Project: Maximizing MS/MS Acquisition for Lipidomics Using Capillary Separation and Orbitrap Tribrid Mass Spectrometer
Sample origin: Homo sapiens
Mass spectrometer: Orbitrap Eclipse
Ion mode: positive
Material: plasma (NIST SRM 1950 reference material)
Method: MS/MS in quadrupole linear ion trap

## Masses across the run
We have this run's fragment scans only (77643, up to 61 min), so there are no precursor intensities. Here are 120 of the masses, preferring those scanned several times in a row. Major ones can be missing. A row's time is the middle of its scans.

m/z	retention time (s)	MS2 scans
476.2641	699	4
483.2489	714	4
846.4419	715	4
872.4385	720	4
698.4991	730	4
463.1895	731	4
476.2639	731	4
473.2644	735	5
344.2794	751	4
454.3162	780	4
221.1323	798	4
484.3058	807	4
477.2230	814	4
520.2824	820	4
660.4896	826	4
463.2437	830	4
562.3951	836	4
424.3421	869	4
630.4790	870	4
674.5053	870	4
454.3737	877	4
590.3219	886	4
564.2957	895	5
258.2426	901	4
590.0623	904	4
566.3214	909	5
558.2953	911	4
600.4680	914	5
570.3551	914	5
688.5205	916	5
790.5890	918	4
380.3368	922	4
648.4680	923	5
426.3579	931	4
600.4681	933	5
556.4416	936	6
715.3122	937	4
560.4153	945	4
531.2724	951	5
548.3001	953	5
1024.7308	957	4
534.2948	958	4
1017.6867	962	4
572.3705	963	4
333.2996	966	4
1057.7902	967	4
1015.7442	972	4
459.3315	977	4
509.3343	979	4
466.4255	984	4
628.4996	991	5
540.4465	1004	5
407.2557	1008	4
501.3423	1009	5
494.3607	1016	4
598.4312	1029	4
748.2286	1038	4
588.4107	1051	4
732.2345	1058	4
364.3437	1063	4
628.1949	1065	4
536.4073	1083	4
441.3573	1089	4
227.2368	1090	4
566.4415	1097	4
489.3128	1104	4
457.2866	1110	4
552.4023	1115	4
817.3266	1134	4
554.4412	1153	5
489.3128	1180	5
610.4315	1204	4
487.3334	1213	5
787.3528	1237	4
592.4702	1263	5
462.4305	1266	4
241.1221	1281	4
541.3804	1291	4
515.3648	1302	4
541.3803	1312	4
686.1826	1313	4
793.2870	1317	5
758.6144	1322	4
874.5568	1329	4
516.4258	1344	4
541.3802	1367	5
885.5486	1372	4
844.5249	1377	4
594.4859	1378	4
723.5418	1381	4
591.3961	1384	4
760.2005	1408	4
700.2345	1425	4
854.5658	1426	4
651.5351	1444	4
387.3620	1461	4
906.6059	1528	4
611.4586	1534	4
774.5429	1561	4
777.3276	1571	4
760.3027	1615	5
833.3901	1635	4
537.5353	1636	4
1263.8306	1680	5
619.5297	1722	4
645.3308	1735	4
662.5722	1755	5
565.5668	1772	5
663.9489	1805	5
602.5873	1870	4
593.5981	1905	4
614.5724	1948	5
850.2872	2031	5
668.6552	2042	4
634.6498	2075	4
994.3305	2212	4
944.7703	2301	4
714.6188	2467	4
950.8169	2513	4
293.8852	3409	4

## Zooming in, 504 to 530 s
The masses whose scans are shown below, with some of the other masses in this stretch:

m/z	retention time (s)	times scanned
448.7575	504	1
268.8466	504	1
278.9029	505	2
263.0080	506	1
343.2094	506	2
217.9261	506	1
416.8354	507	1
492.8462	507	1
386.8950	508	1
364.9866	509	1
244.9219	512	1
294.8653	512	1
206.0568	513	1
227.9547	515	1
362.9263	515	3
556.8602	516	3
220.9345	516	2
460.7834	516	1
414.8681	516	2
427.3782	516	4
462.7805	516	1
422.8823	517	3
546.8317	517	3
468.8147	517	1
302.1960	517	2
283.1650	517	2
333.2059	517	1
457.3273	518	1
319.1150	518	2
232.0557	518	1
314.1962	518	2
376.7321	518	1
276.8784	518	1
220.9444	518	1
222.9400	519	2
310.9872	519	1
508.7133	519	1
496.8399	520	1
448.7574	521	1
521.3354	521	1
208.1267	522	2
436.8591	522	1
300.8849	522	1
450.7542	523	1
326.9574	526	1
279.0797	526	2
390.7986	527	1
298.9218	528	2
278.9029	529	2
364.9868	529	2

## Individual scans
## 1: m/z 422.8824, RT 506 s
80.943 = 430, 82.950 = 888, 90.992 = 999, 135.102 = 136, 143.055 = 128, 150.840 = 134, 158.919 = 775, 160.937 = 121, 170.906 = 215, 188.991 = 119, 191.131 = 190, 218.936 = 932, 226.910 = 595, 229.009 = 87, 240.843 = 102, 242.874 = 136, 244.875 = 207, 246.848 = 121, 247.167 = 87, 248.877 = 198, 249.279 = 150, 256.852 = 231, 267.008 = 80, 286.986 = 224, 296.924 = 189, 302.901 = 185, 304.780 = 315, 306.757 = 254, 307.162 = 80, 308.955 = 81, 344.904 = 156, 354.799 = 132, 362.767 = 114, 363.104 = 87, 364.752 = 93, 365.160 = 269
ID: Reads as inorganic or metal-containing ion. Confidence 0.65.

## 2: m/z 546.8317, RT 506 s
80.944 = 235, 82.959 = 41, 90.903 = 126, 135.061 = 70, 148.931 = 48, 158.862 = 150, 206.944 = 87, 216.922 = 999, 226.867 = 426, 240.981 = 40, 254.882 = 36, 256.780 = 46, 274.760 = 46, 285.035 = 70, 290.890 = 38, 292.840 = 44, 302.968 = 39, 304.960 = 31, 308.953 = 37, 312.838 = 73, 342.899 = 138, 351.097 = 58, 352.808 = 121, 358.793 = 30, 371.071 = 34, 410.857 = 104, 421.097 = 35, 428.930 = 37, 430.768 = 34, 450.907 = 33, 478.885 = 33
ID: Reads as inorganic or metal-containing ion. Confidence 0.65.

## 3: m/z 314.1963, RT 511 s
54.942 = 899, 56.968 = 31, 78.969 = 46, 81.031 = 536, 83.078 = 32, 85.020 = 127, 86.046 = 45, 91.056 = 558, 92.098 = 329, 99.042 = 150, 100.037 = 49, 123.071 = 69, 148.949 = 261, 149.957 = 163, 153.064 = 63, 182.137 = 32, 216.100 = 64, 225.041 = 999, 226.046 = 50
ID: Best ion formula, uncertain: C16H28NO5+. A better scan would help confirm this. Much of the strong signal is not assigned to this ion.

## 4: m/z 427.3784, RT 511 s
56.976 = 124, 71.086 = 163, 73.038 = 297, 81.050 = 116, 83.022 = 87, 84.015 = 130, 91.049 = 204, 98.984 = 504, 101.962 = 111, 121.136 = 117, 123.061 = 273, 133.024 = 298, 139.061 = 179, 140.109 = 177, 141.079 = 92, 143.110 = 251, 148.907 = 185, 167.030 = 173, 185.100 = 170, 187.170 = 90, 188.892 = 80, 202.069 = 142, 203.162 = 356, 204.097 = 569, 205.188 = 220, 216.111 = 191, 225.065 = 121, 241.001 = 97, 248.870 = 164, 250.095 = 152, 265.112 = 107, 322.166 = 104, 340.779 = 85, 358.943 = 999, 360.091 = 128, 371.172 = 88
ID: The ion is C26H51O4+. A better scan would help confirm this. Much of the strong signal is not assigned to this ion.

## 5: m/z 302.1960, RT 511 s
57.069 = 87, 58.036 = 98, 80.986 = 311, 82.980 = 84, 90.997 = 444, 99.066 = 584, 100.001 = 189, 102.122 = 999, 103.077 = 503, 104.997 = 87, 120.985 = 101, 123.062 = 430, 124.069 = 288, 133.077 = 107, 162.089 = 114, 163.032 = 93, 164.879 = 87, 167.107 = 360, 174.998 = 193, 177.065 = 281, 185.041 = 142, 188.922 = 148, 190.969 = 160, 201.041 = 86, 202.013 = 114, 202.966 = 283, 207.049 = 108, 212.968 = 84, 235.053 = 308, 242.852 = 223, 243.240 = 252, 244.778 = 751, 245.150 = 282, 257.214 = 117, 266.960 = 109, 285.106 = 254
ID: Best ion formula, uncertain: C15H28NO5+. Much of the strong signal is not assigned to this ion.

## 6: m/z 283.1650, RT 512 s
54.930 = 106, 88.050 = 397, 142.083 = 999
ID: Best ion formula, uncertain: C14H23N2O4+. A better scan would help confirm this. Much of the strong signal is not assigned to this ion.

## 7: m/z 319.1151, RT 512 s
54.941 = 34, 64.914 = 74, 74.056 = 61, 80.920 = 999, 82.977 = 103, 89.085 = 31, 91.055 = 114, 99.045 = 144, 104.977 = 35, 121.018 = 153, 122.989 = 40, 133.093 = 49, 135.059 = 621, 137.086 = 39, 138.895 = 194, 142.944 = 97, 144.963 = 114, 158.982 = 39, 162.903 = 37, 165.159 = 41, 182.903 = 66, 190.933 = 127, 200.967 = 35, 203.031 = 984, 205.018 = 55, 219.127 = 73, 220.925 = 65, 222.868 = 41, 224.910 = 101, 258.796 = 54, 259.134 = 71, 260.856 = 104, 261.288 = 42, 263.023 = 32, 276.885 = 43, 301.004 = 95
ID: Best ion formula, uncertain: C15H20NaO6+. Much of the strong signal is not assigned to this ion.

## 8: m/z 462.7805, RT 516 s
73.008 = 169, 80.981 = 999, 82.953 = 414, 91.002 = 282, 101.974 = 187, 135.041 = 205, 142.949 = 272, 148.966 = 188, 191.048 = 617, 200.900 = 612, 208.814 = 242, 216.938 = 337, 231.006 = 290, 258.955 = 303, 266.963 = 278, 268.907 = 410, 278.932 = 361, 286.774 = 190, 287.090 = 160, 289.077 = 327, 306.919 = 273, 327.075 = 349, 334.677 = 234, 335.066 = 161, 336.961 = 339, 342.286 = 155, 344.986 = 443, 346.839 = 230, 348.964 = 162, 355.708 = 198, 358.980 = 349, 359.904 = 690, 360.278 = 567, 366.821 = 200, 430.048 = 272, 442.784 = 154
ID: Reads as inorganic or metal-containing ion. Confidence 0.65.

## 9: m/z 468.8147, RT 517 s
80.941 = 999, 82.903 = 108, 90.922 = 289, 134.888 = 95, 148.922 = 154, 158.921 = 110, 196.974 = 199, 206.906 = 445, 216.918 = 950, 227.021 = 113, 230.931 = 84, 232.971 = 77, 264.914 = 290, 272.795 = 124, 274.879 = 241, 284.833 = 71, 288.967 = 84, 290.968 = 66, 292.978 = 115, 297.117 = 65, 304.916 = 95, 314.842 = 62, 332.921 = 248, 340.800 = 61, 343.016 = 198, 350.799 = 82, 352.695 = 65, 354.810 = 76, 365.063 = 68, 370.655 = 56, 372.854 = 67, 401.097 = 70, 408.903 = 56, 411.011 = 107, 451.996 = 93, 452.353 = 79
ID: Reads as inorganic or metal-containing ion. Confidence 0.65.

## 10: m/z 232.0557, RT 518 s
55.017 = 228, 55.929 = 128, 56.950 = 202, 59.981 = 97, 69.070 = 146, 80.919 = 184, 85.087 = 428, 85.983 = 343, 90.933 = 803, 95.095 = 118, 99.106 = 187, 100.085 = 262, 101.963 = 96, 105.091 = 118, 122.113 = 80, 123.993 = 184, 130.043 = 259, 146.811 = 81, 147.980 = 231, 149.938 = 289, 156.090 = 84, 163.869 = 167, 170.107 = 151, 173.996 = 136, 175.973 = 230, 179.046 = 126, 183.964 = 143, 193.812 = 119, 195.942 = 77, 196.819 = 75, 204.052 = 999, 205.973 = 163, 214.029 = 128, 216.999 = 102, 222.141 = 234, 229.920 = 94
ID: No confident match or formula.

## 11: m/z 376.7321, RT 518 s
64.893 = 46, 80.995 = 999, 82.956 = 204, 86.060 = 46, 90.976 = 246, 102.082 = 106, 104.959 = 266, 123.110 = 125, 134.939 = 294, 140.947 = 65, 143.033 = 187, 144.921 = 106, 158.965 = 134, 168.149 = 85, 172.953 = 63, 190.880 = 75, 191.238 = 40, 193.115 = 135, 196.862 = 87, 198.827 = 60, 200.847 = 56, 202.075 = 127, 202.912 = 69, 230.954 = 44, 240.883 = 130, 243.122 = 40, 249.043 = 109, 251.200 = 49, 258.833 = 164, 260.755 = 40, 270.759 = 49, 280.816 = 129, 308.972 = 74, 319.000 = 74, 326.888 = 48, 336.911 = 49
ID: Reads as inorganic or metal-containing ion. Confidence 0.65.

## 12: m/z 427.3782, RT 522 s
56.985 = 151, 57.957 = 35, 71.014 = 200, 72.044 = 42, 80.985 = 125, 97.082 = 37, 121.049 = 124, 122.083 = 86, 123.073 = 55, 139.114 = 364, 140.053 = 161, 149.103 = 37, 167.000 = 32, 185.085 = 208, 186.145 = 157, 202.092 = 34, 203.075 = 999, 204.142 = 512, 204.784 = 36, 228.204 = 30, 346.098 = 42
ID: The ion is C26H51O4+. A better scan would help confirm this. Much of the strong signal is not assigned to this ion.

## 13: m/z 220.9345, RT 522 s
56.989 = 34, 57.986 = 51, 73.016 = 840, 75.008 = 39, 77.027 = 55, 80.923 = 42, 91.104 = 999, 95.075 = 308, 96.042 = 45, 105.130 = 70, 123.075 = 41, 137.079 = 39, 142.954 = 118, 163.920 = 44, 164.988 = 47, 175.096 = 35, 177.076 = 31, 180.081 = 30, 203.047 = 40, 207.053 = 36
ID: Reads as siloxane background ion. A better scan would help confirm this. Confidence 0.93.

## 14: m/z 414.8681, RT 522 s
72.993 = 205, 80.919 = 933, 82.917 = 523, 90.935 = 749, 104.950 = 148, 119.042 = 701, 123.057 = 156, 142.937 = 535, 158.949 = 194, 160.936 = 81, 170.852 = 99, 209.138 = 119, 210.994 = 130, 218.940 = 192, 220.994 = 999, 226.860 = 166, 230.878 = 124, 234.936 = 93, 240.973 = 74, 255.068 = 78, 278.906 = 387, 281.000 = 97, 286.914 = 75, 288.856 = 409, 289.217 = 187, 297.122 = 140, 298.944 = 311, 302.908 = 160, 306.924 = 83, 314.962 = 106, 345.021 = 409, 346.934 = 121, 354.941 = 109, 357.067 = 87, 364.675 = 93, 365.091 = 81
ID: Reads as inorganic or metal-containing ion. A better scan would help confirm this. Confidence 0.78.

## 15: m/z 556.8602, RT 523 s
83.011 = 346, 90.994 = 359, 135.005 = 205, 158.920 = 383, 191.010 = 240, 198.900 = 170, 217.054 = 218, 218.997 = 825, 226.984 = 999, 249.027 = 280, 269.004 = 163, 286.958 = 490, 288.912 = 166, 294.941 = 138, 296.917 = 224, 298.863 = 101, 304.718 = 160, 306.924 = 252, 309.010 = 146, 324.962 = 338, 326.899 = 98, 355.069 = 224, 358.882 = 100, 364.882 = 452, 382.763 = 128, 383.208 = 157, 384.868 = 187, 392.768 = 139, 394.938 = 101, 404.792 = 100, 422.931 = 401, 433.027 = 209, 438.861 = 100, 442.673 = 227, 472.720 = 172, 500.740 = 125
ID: Reads as inorganic or metal-containing ion. Confidence 0.65.

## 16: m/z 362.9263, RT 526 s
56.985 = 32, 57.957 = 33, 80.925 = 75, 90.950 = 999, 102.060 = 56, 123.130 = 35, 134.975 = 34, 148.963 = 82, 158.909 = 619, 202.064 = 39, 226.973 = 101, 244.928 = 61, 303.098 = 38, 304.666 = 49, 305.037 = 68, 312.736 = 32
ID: Reads as salt cluster ion. Confidence 0.65.

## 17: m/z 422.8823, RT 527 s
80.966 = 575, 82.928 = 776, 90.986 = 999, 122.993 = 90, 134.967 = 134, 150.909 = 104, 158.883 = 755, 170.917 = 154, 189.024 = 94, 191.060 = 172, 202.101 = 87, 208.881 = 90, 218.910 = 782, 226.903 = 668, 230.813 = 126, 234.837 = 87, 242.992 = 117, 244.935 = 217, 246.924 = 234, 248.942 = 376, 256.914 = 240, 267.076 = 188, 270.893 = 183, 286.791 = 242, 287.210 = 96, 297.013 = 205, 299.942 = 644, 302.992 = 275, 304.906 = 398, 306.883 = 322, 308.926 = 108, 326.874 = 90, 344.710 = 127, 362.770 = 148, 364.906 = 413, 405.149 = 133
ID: Reads as inorganic or metal-containing ion. Confidence 0.65.

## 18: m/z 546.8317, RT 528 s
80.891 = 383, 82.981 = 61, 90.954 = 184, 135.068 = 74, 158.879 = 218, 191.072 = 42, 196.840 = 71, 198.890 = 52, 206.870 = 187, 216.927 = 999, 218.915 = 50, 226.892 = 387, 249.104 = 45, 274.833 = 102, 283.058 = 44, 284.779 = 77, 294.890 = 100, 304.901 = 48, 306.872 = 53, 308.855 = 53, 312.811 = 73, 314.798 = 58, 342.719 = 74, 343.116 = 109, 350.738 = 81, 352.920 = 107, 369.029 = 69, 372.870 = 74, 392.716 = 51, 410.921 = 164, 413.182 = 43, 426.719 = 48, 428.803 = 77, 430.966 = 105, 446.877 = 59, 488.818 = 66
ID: Reads as inorganic or metal-containing ion. Confidence 0.65.

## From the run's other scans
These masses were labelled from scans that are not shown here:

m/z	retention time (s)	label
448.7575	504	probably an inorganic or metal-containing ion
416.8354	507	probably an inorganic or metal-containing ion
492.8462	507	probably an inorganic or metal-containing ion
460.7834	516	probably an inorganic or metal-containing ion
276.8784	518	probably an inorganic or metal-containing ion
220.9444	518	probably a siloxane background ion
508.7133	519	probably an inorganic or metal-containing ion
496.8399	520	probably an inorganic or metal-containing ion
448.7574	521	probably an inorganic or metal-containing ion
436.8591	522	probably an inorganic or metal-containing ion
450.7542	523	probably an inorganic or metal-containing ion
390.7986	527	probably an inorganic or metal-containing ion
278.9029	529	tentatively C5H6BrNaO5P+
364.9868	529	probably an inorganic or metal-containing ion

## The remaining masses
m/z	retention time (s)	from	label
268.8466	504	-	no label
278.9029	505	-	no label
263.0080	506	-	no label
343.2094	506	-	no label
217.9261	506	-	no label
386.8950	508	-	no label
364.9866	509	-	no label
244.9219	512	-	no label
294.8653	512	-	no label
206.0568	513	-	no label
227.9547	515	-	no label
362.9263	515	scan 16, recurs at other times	probably a salt cluster ion (perhaps background, or a peak's tail)
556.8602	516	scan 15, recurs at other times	probably an inorganic or metal-containing ion (perhaps background, or a peak's tail)
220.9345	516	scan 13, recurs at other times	probably a siloxane background ion (perhaps background, or a peak's tail)
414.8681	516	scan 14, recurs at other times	probably an inorganic or metal-containing ion (perhaps background, or a peak's tail)
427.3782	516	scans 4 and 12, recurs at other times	probably C26H51O4+ (the spectrum may be mixed) (perhaps background, or a peak's tail)
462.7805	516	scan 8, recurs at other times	probably an inorganic or metal-containing ion (perhaps background, or a peak's tail)
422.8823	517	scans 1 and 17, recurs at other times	probably an inorganic or metal-containing ion (perhaps background, or a peak's tail)
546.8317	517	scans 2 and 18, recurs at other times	probably an inorganic or metal-containing ion (perhaps background, or a peak's tail)
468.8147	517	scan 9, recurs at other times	probably an inorganic or metal-containing ion (perhaps background, or a peak's tail)
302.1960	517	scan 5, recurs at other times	tentatively C15H28NO5+ (the spectrum may be mixed) (perhaps background, or a peak's tail)
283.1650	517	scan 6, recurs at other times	tentatively C14H23N2O4+ (the spectrum may be mixed) (perhaps background, or a peak's tail)
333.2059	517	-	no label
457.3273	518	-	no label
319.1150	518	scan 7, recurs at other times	tentatively C15H20NaO6+ (the spectrum may be mixed) (perhaps background, or a peak's tail)
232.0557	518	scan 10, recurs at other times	no label (perhaps background, or a peak's tail)
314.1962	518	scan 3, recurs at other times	tentatively C16H28NO5+ (the spectrum may be mixed) (perhaps background, or a peak's tail)
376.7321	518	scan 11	probably an inorganic or metal-containing ion
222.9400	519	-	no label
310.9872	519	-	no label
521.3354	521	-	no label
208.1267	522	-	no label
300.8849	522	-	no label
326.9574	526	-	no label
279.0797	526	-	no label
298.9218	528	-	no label